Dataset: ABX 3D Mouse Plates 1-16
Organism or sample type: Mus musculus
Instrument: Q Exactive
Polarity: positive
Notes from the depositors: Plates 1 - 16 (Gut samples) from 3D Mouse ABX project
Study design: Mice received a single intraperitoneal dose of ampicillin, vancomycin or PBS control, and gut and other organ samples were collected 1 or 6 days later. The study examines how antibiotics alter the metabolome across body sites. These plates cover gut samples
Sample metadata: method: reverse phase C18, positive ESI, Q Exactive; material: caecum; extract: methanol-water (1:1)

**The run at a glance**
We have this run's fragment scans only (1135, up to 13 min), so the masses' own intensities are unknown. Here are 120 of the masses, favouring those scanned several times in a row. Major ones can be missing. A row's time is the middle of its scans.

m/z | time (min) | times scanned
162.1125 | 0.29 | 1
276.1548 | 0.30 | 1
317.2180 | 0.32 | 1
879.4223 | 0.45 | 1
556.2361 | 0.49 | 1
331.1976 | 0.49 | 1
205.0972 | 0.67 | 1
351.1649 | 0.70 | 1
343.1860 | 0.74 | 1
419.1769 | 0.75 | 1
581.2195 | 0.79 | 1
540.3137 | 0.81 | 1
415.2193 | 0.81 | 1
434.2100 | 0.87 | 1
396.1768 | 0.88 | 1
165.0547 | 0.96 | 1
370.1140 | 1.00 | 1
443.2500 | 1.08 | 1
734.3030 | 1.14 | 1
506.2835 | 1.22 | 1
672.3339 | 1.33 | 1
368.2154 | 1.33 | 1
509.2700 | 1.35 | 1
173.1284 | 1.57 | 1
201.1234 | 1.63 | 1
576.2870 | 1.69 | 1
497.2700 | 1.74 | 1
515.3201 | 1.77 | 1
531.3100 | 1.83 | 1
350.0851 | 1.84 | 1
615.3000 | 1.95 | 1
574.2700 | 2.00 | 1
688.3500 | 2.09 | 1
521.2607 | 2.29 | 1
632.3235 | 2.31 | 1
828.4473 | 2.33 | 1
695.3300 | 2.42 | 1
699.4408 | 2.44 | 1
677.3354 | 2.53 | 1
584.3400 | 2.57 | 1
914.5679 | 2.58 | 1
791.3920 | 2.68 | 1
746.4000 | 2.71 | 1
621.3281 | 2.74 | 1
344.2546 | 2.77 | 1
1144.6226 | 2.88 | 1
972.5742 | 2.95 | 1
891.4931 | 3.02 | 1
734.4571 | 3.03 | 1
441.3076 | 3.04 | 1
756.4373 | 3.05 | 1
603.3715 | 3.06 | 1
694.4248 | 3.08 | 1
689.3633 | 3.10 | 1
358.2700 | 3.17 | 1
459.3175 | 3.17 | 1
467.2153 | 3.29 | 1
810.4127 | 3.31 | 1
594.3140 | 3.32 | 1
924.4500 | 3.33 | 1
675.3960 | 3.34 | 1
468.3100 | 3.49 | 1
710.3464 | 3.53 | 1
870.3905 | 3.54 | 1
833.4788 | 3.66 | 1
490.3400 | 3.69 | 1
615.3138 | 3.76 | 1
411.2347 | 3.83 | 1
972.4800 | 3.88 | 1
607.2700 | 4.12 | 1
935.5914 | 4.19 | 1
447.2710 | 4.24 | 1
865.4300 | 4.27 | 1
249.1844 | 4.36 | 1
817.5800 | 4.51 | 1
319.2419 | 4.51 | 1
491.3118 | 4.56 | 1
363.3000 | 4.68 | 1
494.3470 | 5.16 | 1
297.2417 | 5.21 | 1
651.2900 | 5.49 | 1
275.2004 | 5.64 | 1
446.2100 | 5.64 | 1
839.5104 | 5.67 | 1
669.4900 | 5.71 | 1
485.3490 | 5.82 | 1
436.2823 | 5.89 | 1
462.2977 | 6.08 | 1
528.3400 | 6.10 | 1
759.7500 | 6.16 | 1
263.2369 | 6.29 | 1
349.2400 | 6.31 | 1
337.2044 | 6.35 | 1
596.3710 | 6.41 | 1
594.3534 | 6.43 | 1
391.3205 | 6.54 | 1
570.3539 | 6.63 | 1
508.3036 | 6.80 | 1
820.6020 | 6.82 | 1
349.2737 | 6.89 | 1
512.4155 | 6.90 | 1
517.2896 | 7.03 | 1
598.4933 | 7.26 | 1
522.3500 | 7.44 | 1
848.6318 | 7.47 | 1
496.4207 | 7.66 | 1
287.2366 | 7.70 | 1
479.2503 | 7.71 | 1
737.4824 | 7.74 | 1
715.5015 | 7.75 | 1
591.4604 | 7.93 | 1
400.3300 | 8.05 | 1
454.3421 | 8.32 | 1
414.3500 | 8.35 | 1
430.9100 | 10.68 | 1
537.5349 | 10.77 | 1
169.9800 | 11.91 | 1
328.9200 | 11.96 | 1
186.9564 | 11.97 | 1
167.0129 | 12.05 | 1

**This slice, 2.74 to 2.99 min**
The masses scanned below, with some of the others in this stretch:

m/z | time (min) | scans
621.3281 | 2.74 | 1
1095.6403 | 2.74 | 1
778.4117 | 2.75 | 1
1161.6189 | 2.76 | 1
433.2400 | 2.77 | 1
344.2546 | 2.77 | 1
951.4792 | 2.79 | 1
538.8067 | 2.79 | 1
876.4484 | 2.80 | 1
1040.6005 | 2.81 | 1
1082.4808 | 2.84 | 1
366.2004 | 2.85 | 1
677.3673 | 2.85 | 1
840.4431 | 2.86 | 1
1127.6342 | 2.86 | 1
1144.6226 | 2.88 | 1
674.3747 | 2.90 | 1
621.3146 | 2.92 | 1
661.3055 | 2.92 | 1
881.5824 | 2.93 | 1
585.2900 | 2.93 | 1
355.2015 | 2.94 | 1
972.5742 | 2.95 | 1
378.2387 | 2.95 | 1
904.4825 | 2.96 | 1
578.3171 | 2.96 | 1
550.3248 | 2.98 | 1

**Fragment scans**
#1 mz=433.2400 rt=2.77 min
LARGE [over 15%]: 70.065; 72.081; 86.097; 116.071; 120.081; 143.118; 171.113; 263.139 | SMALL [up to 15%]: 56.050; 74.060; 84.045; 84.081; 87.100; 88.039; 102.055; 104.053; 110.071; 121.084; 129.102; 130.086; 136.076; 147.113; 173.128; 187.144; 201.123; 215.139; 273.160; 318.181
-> Tentative formulas, best first: C17H33N6O7+ 0.27. Fragments with one fitting formula: 171.113 C8H15N2O2+, 143.118 C7H15N2O+, 136.076 C8H10NO+, 120.081 C8H10N+, 116.071 C5H10NO2+, 110.071 C5H8N3+, 88.039 C3H6NO2+, 86.097 C5H12N+, 84.081 C5H10N+, 72.081 C4H10N+, 70.065 C4H8N+.

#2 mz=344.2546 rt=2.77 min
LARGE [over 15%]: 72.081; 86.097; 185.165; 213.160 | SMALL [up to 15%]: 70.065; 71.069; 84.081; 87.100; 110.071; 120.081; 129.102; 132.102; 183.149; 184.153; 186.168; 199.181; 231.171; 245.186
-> Likely formula C17H33N3O4 ([M+H]+, ion C17H34N3O4+).
Peaks:
70.065 C4H8N+
72.081 C4H10N+
86.097 C5H12N+
185.165 C10H21N2O+ loss of C7H13NO3
213.160 C11H21N2O2+ loss of C6H13NO2
245.186 C12H25N2O3+ loss of C5H9NO
Chance of each structure for C17H33N3O4 [M+H]+:
Val-Ile-Ile, CCC(C)C(NC(=O)C(NC(=O)C(N)C(C)C)C(C)CC)C(=O)O 0.06
Val-Ile-Leu, CCC(C)C(NC(=O)C(N)C(C)C)C(=O)NC(CC(C)C)C(=O)O 0.04
Val-Leu-Ile, CCC(C)C(NC(=O)C(CC(C)C)NC(=O)C(N)C(C)C)C(=O)O 0.03
none of these 0.87

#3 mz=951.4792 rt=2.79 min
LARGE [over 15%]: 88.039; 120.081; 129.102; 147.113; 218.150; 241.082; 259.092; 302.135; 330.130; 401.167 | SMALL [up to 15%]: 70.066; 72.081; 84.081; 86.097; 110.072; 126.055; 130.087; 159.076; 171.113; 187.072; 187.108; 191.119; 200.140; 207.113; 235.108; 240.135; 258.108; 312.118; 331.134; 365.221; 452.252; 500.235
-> Fragments with one fitting formula: 147.113 C6H15N2O2+, 130.087 C6H12NO2+, 126.055 C6H8NO2+, 120.081 C8H10N+, 88.039 C3H6NO2+, 84.081 C5H10N+, 72.081 C4H10N+, 70.066 C4H8N+.

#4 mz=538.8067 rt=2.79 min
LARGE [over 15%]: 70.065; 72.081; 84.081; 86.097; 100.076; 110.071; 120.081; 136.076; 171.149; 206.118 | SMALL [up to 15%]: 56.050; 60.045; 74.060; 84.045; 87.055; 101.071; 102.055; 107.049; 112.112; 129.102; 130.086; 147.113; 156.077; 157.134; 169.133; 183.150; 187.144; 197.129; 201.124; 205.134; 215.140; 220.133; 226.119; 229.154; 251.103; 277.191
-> Fragments with one fitting formula: 171.149 C9H19N2O+, 169.133 C9H17N2O+, 157.134 C8H17N2O+, 156.077 C6H10N3O2+, 147.113 C6H15N2O2+, 136.076 C8H10NO+, 120.081 C8H10N+, 112.112 C7H14N+, 110.071 C5H8N3+, 107.049 C7H7O+, 102.055 C4H8NO2+, 101.071 C4H9N2O+, 100.076 C5H10NO+, 87.055 C3H7N2O+, 86.097 C5H12N+, 84.081 C5H10N+, 84.045 C4H6NO+, 74.060 C3H8NO+, 72.081 C4H10N+, 70.065 C4H8N+.

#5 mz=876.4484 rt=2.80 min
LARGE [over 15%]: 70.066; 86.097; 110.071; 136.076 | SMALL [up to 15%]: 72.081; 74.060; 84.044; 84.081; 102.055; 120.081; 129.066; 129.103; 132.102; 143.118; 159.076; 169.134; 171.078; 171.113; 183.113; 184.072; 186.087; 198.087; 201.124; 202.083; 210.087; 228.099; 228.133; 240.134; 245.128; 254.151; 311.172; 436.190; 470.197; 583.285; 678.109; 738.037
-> Fragments with one fitting formula: 171.113 C8H15N2O2+, 169.134 C9H17N2O+, 159.076 C6H11N2O3+, 143.118 C7H15N2O+, 136.076 C8H10NO+, 132.102 C6H14NO2+, 129.066 C5H9N2O2+, 120.081 C8H10N+, 110.071 C5H8N3+, 102.055 C4H8NO2+, 86.097 C5H12N+, 84.081 C5H10N+, 84.044 C4H6NO+, 74.060 C3H8NO+, 72.081 C4H10N+, 70.066 C4H8N+.

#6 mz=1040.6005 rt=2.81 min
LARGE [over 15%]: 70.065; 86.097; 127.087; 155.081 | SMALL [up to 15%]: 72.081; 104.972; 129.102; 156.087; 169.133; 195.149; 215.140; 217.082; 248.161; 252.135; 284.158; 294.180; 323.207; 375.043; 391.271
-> Fragments with one fitting formula: 155.081 C7H11N2O2+, 127.087 C6H11N2O+, 86.097 C5H12N+, 72.081 C4H10N+, 70.065 C4H8N+.

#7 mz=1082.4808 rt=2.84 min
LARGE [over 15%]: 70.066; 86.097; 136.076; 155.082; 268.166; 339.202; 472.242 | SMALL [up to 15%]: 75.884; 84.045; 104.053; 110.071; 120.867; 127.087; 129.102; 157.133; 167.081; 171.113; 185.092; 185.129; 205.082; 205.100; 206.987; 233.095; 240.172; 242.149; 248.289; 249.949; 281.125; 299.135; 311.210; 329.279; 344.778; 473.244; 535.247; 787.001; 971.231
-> Fragments with one fitting formula: 167.081 C8H11N2O2+, 155.082 C7H11N2O2+, 136.076 C8H10NO+, 127.087 C6H11N2O+, 110.071 C5H8N3+, 86.097 C5H12N+, 70.066 C4H8N+.

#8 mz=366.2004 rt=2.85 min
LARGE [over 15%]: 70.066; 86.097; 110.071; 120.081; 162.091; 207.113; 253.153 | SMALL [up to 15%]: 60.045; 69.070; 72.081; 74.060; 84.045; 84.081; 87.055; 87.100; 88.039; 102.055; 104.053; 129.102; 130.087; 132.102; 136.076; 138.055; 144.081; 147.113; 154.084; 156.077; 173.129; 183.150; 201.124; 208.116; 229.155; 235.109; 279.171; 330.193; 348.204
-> Likely formula C18H27N3O5 ([M+H]+, ion C18H28N3O5+). Likely class: Polypeptides.
Peaks:
60.045 C2H6NO+
70.066 C4H8N+
72.081 C4H10N+
84.045 C4H6NO+
84.081 C5H10N+
86.097 C5H12N+
87.055 C3H7N2O+
110.071 C5H8N3+
120.081 C8H10N+
130.087 C6H12NO2+
132.102 C6H14NO2+
136.076 C8H10NO+
138.055 C7H8NO2+
144.081 C10H10N+
147.113 C6H15N2O2+
162.091 C10H12NO+
173.129 C8H17N2O2+ loss of C10H11NO3
207.113 C11H15N2O2+ loss of C7H13NO3
229.155 C11H21N2O3+ loss of C7H7NO2
Chance of each structure for C18H27N3O5 [M+H]+:
Ser-Phe-Ile, CCC(C)C(NC(=O)C(Cc1ccccc1)NC(=O)C(N)CO)C(=O)O 0.17
none of these 0.83

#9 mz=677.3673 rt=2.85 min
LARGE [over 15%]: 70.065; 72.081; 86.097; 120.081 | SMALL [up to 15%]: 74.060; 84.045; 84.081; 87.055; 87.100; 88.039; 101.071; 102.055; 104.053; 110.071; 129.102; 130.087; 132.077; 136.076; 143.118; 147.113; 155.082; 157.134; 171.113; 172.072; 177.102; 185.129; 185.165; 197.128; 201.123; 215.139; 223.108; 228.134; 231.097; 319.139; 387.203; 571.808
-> Tentative composition C36H49N6O7+. This spectrum alone may not be enough to confirm it.
Peaks:
70.065 C4H8N+
72.081 C4H10N+
74.060 C3H8NO+
84.045 C4H6NO+
84.081 C5H10N+
86.097 C5H12N+
87.055 C3H7N2O+
88.039 C3H6NO2+
101.071 C4H9N2O+
102.055 C4H8NO2+
110.071 C5H8N3+
120.081 C8H10N+
130.087 C6H12NO2+
132.077 C4H10N3O2+
136.076 C8H10NO+
143.118 C7H15N2O+
147.113 C6H15N2O2+
155.082 C7H11N2O2+
157.134 C8H17N2O+
171.113 C8H15N2O2+
172.072 C6H10N3O3+
177.102 C10H13N2O+
185.129 C9H17N2O2+
185.165 C10H21N2O+
197.128 C10H17N2O2+
201.123 C9H17N2O3+
215.139 C10H19N2O3+
223.108 C11H15N2O3+
228.134 C10H18N3O3+
231.097 C9H15N2O5+
319.139 C15H19N4O4+
387.203 C20H27N4O4+

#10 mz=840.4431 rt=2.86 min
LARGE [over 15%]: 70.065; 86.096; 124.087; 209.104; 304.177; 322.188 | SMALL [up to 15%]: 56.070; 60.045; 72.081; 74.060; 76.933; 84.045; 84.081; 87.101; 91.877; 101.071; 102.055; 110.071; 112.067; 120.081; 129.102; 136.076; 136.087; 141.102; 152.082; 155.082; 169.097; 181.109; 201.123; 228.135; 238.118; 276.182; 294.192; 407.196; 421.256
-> Fragments with one fitting formula: 152.082 C7H10N3O+, 136.076 C8H10NO+, 124.087 C6H10N3+, 120.081 C8H10N+, 110.071 C5H8N3+, 101.071 C4H9N2O+, 86.096 C5H12N+, 84.081 C5H10N+, 72.081 C4H10N+, 70.065 C4H8N+.

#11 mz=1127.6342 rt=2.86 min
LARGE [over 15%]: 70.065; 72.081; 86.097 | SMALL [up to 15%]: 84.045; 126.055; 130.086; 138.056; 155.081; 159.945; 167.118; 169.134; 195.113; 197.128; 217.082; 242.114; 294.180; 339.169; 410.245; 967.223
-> Fragments with one fitting formula: 169.134 C9H17N2O+, 167.118 C9H15N2O+, 155.081 C7H11N2O2+, 126.055 C6H8NO2+, 86.097 C5H12N+, 72.081 C4H10N+, 70.065 C4H8N+.

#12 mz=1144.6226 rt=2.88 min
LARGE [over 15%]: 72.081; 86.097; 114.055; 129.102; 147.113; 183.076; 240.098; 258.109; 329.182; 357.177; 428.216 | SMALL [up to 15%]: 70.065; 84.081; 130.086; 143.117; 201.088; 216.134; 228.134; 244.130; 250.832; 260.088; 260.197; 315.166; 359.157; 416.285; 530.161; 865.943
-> Fragments with one fitting formula: 147.113 C6H15N2O2+, 130.086 C6H12NO2+, 114.055 C5H8NO2+, 86.097 C5H12N+, 84.081 C5H10N+, 72.081 C4H10N+, 70.065 C4H8N+.

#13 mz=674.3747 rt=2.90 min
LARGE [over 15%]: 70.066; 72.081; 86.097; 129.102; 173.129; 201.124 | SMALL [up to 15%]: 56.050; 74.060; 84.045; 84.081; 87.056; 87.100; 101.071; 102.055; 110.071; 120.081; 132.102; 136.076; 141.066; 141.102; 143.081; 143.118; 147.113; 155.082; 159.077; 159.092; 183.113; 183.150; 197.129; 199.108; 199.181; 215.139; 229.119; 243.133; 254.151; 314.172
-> Fragments with one fitting formula: 173.129 C8H17N2O2+, 159.077 C6H11N2O3+, 147.113 C6H15N2O2+, 136.076 C8H10NO+, 120.081 C8H10N+, 110.071 C5H8N3+, 102.055 C4H8NO2+, 101.071 C4H9N2O+, 86.097 C5H12N+, 84.081 C5H10N+, 84.045 C4H6NO+, 74.060 C3H8NO+, 72.081 C4H10N+, 70.066 C4H8N+.

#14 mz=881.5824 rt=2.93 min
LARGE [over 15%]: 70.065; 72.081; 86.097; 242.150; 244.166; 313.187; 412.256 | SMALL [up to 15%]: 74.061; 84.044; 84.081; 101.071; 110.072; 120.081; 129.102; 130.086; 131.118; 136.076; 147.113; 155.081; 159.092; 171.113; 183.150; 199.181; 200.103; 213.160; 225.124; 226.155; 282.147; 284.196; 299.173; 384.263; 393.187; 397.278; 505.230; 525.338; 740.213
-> Fragments with one fitting formula: 171.113 C8H15N2O2+, 147.113 C6H15N2O2+, 136.076 C8H10NO+, 131.118 C6H15N2O+, 120.081 C8H10N+, 110.072 C5H8N3+, 101.071 C4H9N2O+, 86.097 C5H12N+, 84.081 C5H10N+, 84.044 C4H6NO+, 72.081 C4H10N+, 70.065 C4H8N+.

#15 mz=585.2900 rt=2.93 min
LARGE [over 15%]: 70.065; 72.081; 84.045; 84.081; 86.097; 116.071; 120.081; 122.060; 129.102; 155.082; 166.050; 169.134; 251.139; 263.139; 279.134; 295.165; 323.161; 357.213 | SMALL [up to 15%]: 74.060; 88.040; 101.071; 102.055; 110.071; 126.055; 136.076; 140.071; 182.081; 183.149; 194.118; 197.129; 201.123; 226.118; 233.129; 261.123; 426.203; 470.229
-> Fragments with one fitting formula: 169.134 C9H17N2O+, 155.082 C7H11N2O2+, 140.071 C7H10NO2+, 136.076 C8H10NO+, 126.055 C6H8NO2+, 122.060 C7H8NO+, 120.081 C8H10N+, 116.071 C5H10NO2+, 110.071 C5H8N3+, 102.055 C4H8NO2+, 101.071 C4H9N2O+, 88.040 C3H6NO2+, 86.097 C5H12N+, 84.081 C5H10N+, 84.045 C4H6NO+, 74.060 C3H8NO+, 72.081 C4H10N+, 70.065 C4H8N+.

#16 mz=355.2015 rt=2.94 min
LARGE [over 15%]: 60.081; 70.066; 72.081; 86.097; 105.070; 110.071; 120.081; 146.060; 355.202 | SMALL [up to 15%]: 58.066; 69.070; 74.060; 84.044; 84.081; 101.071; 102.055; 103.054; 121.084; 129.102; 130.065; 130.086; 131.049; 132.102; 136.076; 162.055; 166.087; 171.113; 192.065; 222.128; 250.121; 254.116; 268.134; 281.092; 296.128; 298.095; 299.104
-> Likely formula C21H27N2O3 ([M]+, ion C21H27N2O3+).
Peaks:
60.081 C3H10N+
70.066 C4H8N+
72.081 C4H10N+
84.044 C4H6NO+
84.081 C5H10N+
86.097 C5H12N+
103.054 C8H7+
105.070 C8H9+
120.081 C8H10N+
130.086 C6H12NO2+
131.049 C9H7O+
136.076 C8H10NO+
146.060 C9H8NO+
162.055 C9H8NO2+ loss of C12H19NO
166.087 C9H12NO2+ loss of C12H15NO
192.065 C10H10NO3+ loss of C11H17N
222.128 C16H16N+ loss of C5H11NO3
268.134 C17H18NO2+ loss of C4H9NO
355.202 C21H27N2O3+ (precursor)
Chance of each structure for C21H27N2O3 [M]+:
C[N+](C)(C)C(Cc1ccccc1)C(=O)NC(Cc1ccccc1)C(=O)O (in silico) 0.22
none of these 0.78

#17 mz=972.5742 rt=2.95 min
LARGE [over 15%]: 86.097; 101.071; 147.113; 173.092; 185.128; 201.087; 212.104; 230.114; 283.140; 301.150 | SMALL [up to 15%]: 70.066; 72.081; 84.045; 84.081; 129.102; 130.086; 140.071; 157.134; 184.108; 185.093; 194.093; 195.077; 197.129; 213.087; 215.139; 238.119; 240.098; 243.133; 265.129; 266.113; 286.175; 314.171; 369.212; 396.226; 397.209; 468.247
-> Fragments with one fitting formula: 173.092 C7H13N2O3+, 157.134 C8H17N2O+, 147.113 C6H15N2O2+, 140.071 C7H10NO2+, 130.086 C6H12NO2+, 101.071 C4H9N2O+, 86.097 C5H12N+, 84.081 C5H10N+, 84.045 C4H6NO+, 72.081 C4H10N+, 70.066 C4H8N+.

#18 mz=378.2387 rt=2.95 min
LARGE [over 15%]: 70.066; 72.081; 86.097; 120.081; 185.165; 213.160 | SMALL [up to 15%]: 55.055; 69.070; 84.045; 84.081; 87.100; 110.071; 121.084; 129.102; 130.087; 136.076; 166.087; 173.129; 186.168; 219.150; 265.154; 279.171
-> Likely formula C20H31N3O4 ([M+H]+, ion C20H32N3O4+). Likely class: Polypeptides.
Peaks:
70.066 C4H8N+
72.081 C4H10N+
84.081 C5H10N+
86.097 C5H12N+
110.071 C5H8N3+
120.081 C8H10N+
166.087 C9H12NO2+
185.165 C10H21N2O+ loss of C10H11NO3
213.160 C11H21N2O2+ loss of C9H11NO2
Chance of each structure for C20H31N3O4 [M+H]+:
Val-Leu-Phe, CC(C)CC(NC(=O)C(N)C(C)C)C(=O)NC(Cc1ccccc1)C(=O)O 0.19
Val-Ile-Phe, CCC(C)C(NC(=O)C(N)C(C)C)C(=O)NC(Cc1ccccc1)C(=O)O 0.08
none of these 0.73

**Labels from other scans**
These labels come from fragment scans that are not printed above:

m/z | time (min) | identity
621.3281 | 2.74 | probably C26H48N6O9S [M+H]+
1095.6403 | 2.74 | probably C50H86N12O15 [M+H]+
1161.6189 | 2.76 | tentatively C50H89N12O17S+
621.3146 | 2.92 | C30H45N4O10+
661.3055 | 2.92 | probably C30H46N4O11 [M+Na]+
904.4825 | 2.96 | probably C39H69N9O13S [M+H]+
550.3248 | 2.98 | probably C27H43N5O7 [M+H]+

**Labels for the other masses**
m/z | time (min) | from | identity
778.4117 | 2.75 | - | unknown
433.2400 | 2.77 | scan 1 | unknown
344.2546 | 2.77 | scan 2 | probably C17H33N3O4 [M+H]+
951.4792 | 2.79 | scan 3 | unknown
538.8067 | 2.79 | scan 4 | unknown
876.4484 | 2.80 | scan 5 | unknown
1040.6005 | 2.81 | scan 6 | unknown
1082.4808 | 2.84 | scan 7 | unknown
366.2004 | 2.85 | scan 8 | probably C18H27N3O5 [M+H]+
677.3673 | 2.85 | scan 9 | tentatively C36H49N6O7+
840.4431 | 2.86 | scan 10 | unknown
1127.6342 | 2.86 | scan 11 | unknown
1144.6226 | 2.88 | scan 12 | unknown
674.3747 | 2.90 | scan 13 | unknown
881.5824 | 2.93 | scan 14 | unknown
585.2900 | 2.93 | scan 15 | unknown
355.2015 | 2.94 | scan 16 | probably C21H27N2O3 [M]+
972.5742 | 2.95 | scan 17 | unknown
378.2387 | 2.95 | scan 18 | probably C20H31N3O4 [M+H]+
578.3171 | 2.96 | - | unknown